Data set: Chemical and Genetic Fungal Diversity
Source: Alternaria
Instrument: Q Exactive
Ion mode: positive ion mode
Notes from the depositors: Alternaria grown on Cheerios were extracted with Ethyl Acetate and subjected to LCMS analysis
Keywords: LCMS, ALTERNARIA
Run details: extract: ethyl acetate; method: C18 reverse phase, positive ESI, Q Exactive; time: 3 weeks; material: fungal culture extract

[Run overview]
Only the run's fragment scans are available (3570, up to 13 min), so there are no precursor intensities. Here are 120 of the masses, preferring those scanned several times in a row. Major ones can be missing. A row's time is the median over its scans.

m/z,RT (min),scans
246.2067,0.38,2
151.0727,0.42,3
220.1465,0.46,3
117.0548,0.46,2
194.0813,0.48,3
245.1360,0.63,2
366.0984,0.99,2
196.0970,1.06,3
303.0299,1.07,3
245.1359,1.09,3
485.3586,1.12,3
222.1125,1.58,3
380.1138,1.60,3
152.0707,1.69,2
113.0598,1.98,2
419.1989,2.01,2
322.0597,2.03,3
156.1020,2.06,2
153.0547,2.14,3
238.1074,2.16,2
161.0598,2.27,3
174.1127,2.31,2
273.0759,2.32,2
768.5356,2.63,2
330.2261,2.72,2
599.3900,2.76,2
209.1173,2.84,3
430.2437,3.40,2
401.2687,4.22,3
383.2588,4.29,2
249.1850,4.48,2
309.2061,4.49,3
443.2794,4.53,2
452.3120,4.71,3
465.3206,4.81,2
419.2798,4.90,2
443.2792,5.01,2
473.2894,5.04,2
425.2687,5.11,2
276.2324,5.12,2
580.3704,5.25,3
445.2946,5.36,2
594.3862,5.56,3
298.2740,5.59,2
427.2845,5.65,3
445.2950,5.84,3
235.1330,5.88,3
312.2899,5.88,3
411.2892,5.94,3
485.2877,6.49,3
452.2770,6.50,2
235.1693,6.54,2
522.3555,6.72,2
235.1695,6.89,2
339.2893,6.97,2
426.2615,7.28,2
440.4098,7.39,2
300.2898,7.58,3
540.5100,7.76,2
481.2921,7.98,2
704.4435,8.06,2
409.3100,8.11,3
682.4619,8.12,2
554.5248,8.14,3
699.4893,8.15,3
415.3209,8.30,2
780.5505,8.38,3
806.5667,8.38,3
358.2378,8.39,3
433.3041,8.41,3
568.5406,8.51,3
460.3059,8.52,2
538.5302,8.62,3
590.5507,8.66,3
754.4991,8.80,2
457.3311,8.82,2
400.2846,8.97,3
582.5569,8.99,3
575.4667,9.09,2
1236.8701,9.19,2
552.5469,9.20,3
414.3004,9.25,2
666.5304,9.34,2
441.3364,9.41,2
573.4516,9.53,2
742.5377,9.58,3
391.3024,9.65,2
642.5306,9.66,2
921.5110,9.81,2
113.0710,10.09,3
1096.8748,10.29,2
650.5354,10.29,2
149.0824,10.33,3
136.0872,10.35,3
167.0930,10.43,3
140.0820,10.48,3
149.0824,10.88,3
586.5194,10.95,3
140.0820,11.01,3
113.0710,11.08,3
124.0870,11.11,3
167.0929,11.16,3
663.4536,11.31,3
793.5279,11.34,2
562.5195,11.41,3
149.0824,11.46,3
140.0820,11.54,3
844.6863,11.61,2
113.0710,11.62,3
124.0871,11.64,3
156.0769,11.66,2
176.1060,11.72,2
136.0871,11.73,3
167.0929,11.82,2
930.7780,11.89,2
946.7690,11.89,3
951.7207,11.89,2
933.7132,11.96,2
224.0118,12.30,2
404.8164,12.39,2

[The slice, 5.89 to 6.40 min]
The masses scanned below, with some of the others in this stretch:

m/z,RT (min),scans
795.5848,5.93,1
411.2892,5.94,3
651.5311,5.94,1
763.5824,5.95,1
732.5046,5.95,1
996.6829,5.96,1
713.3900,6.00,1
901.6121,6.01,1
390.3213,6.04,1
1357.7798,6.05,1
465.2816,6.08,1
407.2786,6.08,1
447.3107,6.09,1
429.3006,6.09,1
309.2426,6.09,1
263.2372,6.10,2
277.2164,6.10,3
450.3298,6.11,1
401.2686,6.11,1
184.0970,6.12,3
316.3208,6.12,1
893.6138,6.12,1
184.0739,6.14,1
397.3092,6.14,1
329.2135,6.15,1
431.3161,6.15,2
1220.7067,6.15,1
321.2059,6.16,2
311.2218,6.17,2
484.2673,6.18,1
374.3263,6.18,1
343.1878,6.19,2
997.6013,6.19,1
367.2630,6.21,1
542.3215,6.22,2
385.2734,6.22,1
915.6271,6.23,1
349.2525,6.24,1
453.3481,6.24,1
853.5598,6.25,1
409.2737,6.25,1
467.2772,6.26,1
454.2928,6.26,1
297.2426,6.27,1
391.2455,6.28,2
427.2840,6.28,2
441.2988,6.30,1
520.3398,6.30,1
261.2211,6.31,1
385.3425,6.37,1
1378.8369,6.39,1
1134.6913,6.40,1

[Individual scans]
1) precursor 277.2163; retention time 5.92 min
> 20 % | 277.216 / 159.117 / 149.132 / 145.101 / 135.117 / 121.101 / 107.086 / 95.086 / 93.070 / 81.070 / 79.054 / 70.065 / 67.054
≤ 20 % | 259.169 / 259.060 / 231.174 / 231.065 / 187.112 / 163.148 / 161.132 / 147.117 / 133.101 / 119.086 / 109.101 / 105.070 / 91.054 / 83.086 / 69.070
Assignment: Neutral losses: C2H6O to 231.174. By mass alone: 163.148 C12H19+, 161.132 C12H17+, 159.117 C12H15+, 149.132 C11H17+, 147.117 C11H15+, 145.101 C11H13+, 135.117 C10H15+, 133.101 C10H13+, 119.086 C9H11+, 109.101 C8H13+, 107.086 C8H11+, 105.070 C8H9+, 95.086 C7H11+, 93.070 C7H9+, 91.054 C7H7+, 83.086 C6H11+, 81.070 C6H9+, 79.054 C6H7+, 70.065 C4H8N+, 69.070 C5H9+, 67.054 C5H7+. Often a marker: 91.054 (benzyl or tropylium), 70.065 (proline immonium); isomers are possible.

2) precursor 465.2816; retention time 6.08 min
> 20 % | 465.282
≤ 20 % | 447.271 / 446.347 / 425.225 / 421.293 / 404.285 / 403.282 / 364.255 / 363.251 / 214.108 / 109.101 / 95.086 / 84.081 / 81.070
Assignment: Neutral losses: H2O to 447.271, CO2 to 421.293. By mass alone: 84.081 C5H10N+.

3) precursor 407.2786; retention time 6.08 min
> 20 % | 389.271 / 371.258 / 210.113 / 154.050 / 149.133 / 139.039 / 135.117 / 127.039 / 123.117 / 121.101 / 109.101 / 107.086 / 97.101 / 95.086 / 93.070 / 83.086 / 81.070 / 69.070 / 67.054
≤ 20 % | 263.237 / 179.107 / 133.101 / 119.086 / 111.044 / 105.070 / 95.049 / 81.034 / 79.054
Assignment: Neutral losses: 2 H2O to 371.258. By mass alone: 154.050 C7H8NO3+, 149.133 C11H17+, 139.039 C7H7O3+, 135.117 C10H15+, 133.101 C10H13+, 127.039 C6H7O3+, 123.117 C9H15+, 119.086 C9H11+, 111.044 C6H7O2+, 109.101 C8H13+, 107.086 C8H11+, 105.070 C8H9+, 97.101 C7H13+, 95.086 C7H11+, 95.049 C6H7O+, 93.070 C7H9+, 83.086 C6H11+, 81.070 C6H9+, 81.034 C5H5O+, 79.054 C6H7+, 69.070 C5H9+, 67.054 C5H7+.

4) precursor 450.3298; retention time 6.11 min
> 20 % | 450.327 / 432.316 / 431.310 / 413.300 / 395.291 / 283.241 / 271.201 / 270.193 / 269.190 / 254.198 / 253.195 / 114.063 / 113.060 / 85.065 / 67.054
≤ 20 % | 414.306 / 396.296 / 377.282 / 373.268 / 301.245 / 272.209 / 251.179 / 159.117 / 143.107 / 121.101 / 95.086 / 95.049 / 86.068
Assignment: Tentative composition C27H45O5+. What was isolated is the M+1 isotope of that ion.

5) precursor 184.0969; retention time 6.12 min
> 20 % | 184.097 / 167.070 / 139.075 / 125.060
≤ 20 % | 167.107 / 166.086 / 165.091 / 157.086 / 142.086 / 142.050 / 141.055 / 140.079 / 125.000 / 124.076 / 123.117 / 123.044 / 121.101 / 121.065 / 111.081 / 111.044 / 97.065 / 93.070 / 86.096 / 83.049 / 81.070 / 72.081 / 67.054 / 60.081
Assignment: Composition C9H14NO3+; not identified further.
Peaks: 60.081: C3H10N+; 67.054: C5H7+; 72.081: C4H10N+; 81.070: C6H9+; 83.049: C5H7O+; 86.096: C5H12N+ loss of C4H2O3; 93.070: C7H9+ loss of C2H5NO3; 97.065: C6H9O+ loss of C3H5NO2; 111.044: C6H7O2+ loss of C3H7NO; 111.081: C7H11O+ loss of C2H3NO2; 121.065: C8H9O+ loss of CH5NO2; 123.044: C7H7O2+ loss of C2H7NO; 124.076: C7H10NO+ loss of C2H4O2; 125.060: C7H9O2+ loss of C2H5NO; 139.075: C8H11O2+ loss of CH3NO; 141.055: C7H9O3+ loss of C2H5N; 142.050: C6H8NO3+ loss of C3H6; 142.086: C7H12NO2+ loss of C2H2O; 157.086: C8H13O3+ loss of HCN; 166.086: C9H12NO2+ loss of H2O; 167.070: C9H11O3+ loss of NH3; 184.097: C9H14NO3+ (precursor)

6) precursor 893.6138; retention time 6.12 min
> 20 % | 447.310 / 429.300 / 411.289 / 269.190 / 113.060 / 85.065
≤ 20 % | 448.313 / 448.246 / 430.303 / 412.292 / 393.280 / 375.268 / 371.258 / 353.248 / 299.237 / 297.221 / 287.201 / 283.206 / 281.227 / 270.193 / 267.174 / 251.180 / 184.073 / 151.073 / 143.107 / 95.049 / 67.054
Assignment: Tentative composition C54H85O10+.
Peaks: 85.065: C5H9O+; 113.060: C6H9O2+; 143.107: C8H15O2+; 251.180: C19H23+; 267.174: C19H23O+; 269.190: C19H25O+; 281.227: C21H29+; 283.206: C20H27O+; 297.221: C21H29O+; 299.237: C21H31O+; 353.248: C24H33O2+; 371.258: C24H35O3+; 375.268: C27H35O+; 393.280: C27H37O2+; 411.289: C27H39O3+; 429.300: C27H41O4+; 447.310: C27H43O5+

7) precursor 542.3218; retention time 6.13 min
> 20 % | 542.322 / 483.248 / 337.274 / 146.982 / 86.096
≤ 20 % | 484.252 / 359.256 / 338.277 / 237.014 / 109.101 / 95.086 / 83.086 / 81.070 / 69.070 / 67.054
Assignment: Likely formula C26H50NO7P ([M+Na]+, ion C26H50NNaO7P+). Likely class: Glycerophospholipids.
Peaks: 67.054: C5H7+; 69.070: C5H9+; 81.070: C6H9+; 83.086: C6H11+; 86.096: C5H12N+; 95.086: C7H11+; 146.982: C2H5NaO4P+; 237.014: C5H11NaO7P+; 337.274: C21H37O3+; 359.256: C21H36NaO3+; 483.248: C23H41NaO7P+ loss of C3H9N; 542.322: C26H50NNaO7P+ (precursor)

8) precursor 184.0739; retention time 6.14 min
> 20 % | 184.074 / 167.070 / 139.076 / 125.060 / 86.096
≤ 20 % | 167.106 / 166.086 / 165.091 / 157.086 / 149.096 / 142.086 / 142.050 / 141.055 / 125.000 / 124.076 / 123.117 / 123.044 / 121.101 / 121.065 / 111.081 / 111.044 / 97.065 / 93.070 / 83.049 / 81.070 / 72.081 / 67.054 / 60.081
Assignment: Neutral losses: C3H9N to 125.000, H3PO4 to 86.096. By mass alone: 167.070 C9H11O3+, 141.055 C7H9O3+, 139.076 C8H11O2+, 125.060 C7H9O2+, 123.044 C7H7O2+, 121.065 C8H9O+, 111.081 C7H11O+, 111.044 C6H7O2+, 93.070 C7H9+, 86.096 C5H12N+, 83.049 C5H7O+, 81.070 C6H9+, 72.081 C4H10N+, 67.054 C5H7+, 60.081 C3H10N+.

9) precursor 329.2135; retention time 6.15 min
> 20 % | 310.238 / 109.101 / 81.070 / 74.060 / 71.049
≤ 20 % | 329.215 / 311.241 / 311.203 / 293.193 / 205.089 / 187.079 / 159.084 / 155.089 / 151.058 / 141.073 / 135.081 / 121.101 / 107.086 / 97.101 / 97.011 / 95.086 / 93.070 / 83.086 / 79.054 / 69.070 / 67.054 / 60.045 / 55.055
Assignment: Tentative composition C21H29O3+.

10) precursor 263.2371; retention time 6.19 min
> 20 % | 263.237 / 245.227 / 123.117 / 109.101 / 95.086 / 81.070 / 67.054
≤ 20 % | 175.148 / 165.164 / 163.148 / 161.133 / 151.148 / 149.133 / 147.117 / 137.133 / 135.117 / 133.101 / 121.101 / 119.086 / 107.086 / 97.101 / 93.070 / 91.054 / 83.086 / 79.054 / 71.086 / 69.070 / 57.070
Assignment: Composition C18H31O+; not identified further. Likely class: Fatty Acyls.
Peaks: 57.070: C4H9+; 67.054: C5H7+; 69.070: C5H9+; 71.086: C5H11+; 79.054: C6H7+; 81.070: C6H9+; 83.086: C6H11+; 91.054: C7H7+; 93.070: C7H9+; 95.086: C7H11+; 97.101: C7H13+; 107.086: C8H11+; 109.101: C8H13+; 119.086: C9H11+; 123.117: C9H15+; 133.101: C10H13+; 135.117: C10H15+; 137.133: C10H17+; 147.117: C11H15+; 149.133: C11H17+; 151.148: C11H19+; 161.133: C12H17+; 163.148: C12H19+; 165.164: C12H21+ loss of C6H10O; 175.148: C13H19+ loss of C5H12O; 245.227: C18H29+ loss of H2O; 263.237: C18H31O+ (precursor)

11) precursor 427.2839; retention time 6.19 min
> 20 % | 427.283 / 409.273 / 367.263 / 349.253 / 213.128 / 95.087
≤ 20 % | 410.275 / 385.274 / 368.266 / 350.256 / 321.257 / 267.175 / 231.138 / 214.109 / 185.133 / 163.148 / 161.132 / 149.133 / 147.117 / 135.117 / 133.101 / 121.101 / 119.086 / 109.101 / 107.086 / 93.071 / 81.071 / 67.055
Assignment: Composition C27H39O4+; not identified further.
Peaks: 107.086: C8H11+; 109.101: C8H13+; 119.086: C9H11+; 133.101: C10H13+; 135.117: C10H15+; 147.117: C11H15+; 149.133: C11H17+; 161.132: C12H17+; 163.148: C12H19+; 185.133: C14H17+; 213.128: C15H17O+; 231.138: C15H19O2+; 267.175: C19H23O+; 321.257: C24H33+; 349.253: C25H33O+ loss of C2H6O3; 367.263: C25H35O2+ loss of C2H4O2; 385.274: C25H37O3+ loss of C2H2O; 409.273: C27H37O3+ loss of H2O; 427.283: C27H39O4+ (precursor)

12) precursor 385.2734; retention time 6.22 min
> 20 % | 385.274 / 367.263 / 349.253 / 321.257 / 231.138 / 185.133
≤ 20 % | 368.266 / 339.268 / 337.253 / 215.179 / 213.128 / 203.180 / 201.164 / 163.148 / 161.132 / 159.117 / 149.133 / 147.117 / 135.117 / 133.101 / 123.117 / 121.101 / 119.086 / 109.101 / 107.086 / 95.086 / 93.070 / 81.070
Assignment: Composition C25H37O3+; not identified further.
Peaks: 81.070: C6H9+; 93.070: C7H9+; 95.086: C7H11+; 107.086: C8H11+; 109.101: C8H13+; 119.086: C9H11+; 123.117: C9H15+; 133.101: C10H13+; 135.117: C10H15+; 147.117: C11H15+; 149.133: C11H17+; 159.117: C12H15+; 161.132: C12H17+; 163.148: C12H19+; 185.133: C14H17+; 201.164: C15H21+; 203.180: C15H23+; 213.128: C15H17O+; 215.179: C16H23+; 231.138: C15H19O2+; 321.257: C24H33+ loss of CH2O2 + H2O; 337.253: C24H33O+ loss of CH4O2; 339.268: C24H35O+ loss of CH2O2; 349.253: C25H33O+ loss of 2 H2O; 367.263: C25H35O2+ loss of H2O; 385.274: C25H37O3+ (precursor)

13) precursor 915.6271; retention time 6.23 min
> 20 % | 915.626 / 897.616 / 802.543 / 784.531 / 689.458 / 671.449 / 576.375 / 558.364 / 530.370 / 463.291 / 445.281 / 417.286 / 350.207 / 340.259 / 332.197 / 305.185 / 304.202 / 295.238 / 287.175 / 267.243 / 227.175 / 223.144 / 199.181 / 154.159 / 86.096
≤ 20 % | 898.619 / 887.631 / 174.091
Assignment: Tentative composition C48H83N8O9+. A better scan would help confirm this.
Peaks: 86.096: C5H12N+; 154.159: C10H20N+; 174.091: C11H12NO+; 199.181: C11H23N2O+; 223.144: C12H19N2O2+; 227.175: C12H23N2O2+; 267.243: C16H31N2O+; 287.175: C17H23N2O2+; 295.238: C17H31N2O2+; 304.202: C17H26N3O2+; 305.185: C15H23N5O2+•; 332.197: C18H26N3O3+; 340.259: C18H34N3O3+; 350.207: C18H28N3O4+; 576.375: C30H50N5O6+; 671.449: C36H59N6O6+; 784.531: C42H70N7O7+; 802.543: C42H72N7O8+; 887.631: C47H83N8O8+ loss of CO; 897.616: C48H81N8O8+ loss of H2O; 915.626: C48H83N8O9+ (precursor)

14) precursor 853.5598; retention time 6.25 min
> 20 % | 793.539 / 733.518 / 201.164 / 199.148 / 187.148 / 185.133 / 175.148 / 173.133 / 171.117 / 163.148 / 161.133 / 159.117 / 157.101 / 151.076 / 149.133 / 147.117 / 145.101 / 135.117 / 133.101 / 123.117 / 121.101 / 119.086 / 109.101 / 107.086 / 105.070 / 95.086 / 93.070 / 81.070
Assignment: Tentative composition C54H77O8+. Another ion of the same compound would help confirm this.
Peaks: 81.070: C6H9+; 93.070: C7H9+; 95.086: C7H11+; 105.070: C8H9+; 107.086: C8H11+; 109.101: C8H13+; 119.086: C9H11+; 123.117: C9H15+; 133.101: C10H13+; 135.117: C10H15+; 145.101: C11H13+; 147.117: C11H15+; 149.133: C11H17+; 151.076: C9H11O2+; 157.101: C12H13+; 159.117: C12H15+; 161.133: C12H17+; 163.148: C12H19+; 171.117: C13H15+; 173.133: C13H17+; 175.148: C13H19+; 185.133: C14H17+; 187.148: C14H19+; 199.148: C15H19+; 201.164: C15H21+; 733.518: C50H69O4+; 793.539: C52H73O6+ loss of C2H4O2

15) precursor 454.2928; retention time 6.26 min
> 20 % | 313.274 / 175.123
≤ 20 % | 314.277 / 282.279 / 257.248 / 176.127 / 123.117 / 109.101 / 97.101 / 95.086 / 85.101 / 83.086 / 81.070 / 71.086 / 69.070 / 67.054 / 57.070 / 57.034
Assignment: LPE 16:0, C21H44NO7P, [M+H]+; lysophosphatidylethanolamine by its class-specific fragments.
Peaks: 57.070: C4H9+; 67.054: C5H7+; 71.086: C5H11+; 81.070: C6H9+; 83.086: C6H11+; 85.101: C6H13+; 95.086: C7H11+; 109.101: C8H13+; 313.274: C19H37O3+

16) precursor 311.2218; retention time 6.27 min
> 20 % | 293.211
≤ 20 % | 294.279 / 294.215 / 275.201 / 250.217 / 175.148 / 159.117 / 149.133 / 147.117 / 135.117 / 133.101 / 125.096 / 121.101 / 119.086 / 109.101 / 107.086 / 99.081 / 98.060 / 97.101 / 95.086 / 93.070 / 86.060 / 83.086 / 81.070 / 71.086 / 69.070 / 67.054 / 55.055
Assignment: Likely formula C18H30O4 ([M+H]+, ion C18H31O4+).
Peaks: 67.054: C5H7+; 69.070: C5H9+; 71.086: C5H11+; 81.070: C6H9+; 83.086: C6H11+; 95.086: C7H11+; 97.101: C7H13+; 99.081: C6H11O+; 107.086: C8H11+; 109.101: C8H13+; 125.096: C8H13O+; 135.117: C10H15+; 175.148: C13H19+; 275.201: C18H27O2+ loss of 2 H2O; 293.211: C18H29O3+ loss of H2O

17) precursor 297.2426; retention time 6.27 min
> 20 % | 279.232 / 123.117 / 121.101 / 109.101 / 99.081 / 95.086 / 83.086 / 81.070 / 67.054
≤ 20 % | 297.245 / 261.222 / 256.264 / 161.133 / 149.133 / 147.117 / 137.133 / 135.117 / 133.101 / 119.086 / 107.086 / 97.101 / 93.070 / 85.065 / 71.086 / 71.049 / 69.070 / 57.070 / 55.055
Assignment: Composition C18H33O3+; not identified further.
Peaks: 55.055: C4H7+; 57.070: C4H9+; 67.054: C5H7+; 69.070: C5H9+; 71.049: C4H7O+; 71.086: C5H11+; 81.070: C6H9+; 83.086: C6H11+; 85.065: C5H9O+; 93.070: C7H9+; 95.086: C7H11+; 97.101: C7H13+; 99.081: C6H11O+; 107.086: C8H11+; 109.101: C8H13+; 119.086: C9H11+; 123.117: C9H15+; 133.101: C10H13+; 135.117: C10H15+; 137.133: C10H17+; 147.117: C11H15+; 149.133: C11H17+; 161.133: C12H17+; 261.222: C18H29O+ loss of 2 H2O; 279.232: C18H31O2+ loss of H2O; 297.245: C18H33O3+ (precursor)

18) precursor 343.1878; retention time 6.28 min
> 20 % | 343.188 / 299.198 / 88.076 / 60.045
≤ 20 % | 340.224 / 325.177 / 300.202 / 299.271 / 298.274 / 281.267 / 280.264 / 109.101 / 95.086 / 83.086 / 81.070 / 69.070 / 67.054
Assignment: Likely formula C19H28O4 ([M+Na]+, ion C19H28NaO4+).

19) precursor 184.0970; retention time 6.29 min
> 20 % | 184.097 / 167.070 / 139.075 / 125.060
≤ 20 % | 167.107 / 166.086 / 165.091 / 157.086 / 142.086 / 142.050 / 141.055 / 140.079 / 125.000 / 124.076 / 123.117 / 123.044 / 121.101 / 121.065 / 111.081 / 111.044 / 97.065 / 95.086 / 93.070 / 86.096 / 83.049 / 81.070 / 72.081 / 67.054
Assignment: Likely formula C9H13NO3 ([M+H]+, ion C9H14NO3+).
Chance of each structure for C9H13NO3 [M+H]+: 0.20 3-Aipta, CC(=O)C1=C(O)C(C(C)C)NC1=O; 0.80 not listed
Peaks: 67.054: C5H7+; 72.081: C4H10N+; 81.070: C6H9+; 83.049: C5H7O+; 86.096: C5H12N+ loss of C4H2O3; 93.070: C7H9+ loss of C2H5NO3; 95.086: C7H11+ loss of C2H3NO3; 97.065: C6H9O+ loss of C3H5NO2; 111.044: C6H7O2+ loss of C3H7NO; 111.081: C7H11O+ loss of C2H3NO2; 121.065: C8H9O+ loss of CH5NO2; 123.044: C7H7O2+ loss of C2H7NO; 124.076: C7H10NO+ loss of C2H4O2; 125.060: C7H9O2+ loss of C2H5NO; 139.075: C8H11O2+ loss of CH3NO; 141.055: C7H9O3+ loss of C2H5N; 142.050: C6H8NO3+ loss of C3H6; 142.086: C7H12NO2+ loss of C2H2O; 157.086: C8H13O3+ loss of HCN; 166.086: C9H12NO2+ loss of H2O; 167.070: C9H11O3+ loss of NH3; 184.097: C9H14NO3+ (precursor)

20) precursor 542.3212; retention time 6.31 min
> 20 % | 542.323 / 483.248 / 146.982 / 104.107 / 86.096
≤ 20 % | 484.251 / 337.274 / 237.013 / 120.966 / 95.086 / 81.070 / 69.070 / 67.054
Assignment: Likely formula C26H50NO7P ([M+Na]+, ion C26H50NNaO7P+). Likely class: Glycerophospholipids.
Peaks: 81.070: C6H9+; 86.096: C5H12N+; 95.086: C7H11+; 104.107: C5H14NO+; 146.982: C2H5NaO4P+; 237.013: C5H11NaO7P+; 337.274: C21H37O3+; 483.248: C23H41NaO7P+ loss of C3H9N; 542.323: C26H50NNaO7P+ (precursor)

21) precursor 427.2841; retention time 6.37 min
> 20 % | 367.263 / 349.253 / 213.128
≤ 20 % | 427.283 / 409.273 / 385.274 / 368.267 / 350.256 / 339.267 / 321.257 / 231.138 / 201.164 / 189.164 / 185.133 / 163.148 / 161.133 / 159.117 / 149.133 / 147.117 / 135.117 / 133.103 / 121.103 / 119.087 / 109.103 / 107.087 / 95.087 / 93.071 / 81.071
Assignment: Composition C27H39O4+; not identified further.
Peaks: 135.117: C10H15+; 147.117: C11H15+; 149.133: C11H17+; 159.117: C12H15+; 161.133: C12H17+; 163.148: C12H19+; 185.133: C14H17+; 189.164: C14H21+; 201.164: C15H21+; 213.128: C15H17O+; 231.138: C15H19O2+; 321.257: C24H33+; 339.267: C24H35O+ loss of C3H4O3; 349.253: C25H33O+ loss of C2H6O3; 367.263: C25H35O2+ loss of C2H4O2; 385.274: C25H37O3+ loss of C2H2O; 409.273: C27H37O3+ loss of H2O; 427.283: C27H39O4+ (precursor)

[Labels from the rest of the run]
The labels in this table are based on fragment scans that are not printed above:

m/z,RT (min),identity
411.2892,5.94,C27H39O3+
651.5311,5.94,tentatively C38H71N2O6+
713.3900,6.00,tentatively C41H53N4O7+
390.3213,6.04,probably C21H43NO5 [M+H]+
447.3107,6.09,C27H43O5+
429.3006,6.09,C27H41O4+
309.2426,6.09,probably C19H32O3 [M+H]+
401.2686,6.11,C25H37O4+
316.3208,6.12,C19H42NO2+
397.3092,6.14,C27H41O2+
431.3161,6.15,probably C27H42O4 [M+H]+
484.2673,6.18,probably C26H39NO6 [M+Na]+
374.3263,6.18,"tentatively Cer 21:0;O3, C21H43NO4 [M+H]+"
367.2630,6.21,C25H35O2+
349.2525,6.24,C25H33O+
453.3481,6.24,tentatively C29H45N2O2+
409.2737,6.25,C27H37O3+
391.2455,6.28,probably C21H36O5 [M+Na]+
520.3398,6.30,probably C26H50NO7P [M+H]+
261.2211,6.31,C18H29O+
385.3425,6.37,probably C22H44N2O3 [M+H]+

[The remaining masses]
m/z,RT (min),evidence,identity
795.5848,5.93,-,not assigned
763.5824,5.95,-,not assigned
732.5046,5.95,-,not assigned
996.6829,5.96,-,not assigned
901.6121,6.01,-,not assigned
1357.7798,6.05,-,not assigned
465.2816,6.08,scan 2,not assigned
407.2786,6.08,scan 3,not assigned
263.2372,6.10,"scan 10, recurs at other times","C18H31O+ (perhaps background, or a peak's tail)"
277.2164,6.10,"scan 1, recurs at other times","not assigned (perhaps background, or a peak's tail)"
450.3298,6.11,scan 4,perhaps an isotope peak of C27H45O5+
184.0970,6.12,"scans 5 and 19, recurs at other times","probably C9H13NO3 [M+H]+ (perhaps background, or a peak's tail)"
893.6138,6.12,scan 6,tentatively C54H85O10+
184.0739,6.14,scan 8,not assigned
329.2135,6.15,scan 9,tentatively C21H29O3+
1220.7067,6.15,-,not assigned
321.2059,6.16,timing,probably [M+H]+ of the molecule that gives 343.1878 (C19H28O4)
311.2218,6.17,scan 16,probably C18H30O4 [M+H]+
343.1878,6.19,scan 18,probably C19H28O4 [M+Na]+
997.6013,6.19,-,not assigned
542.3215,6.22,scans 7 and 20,probably C26H50NO7P [M+Na]+
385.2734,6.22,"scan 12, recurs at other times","C25H37O3+ (perhaps background, or a peak's tail)"
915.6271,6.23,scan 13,tentatively C48H83N8O9+
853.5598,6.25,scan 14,tentatively C54H77O8+
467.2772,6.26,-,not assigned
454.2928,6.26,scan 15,"LPE 16:0, C21H44NO7P [M+H]+"
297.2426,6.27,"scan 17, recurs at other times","C18H33O3+ (perhaps background, or a peak's tail)"
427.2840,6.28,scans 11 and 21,C27H39O4+
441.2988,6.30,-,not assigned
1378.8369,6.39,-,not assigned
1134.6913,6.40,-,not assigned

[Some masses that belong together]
- At 6.19 min, 2 masses probably come from one molecule, C19H28O4: 343.1878 [M+Na]+ and 321.2059 [M+H]+.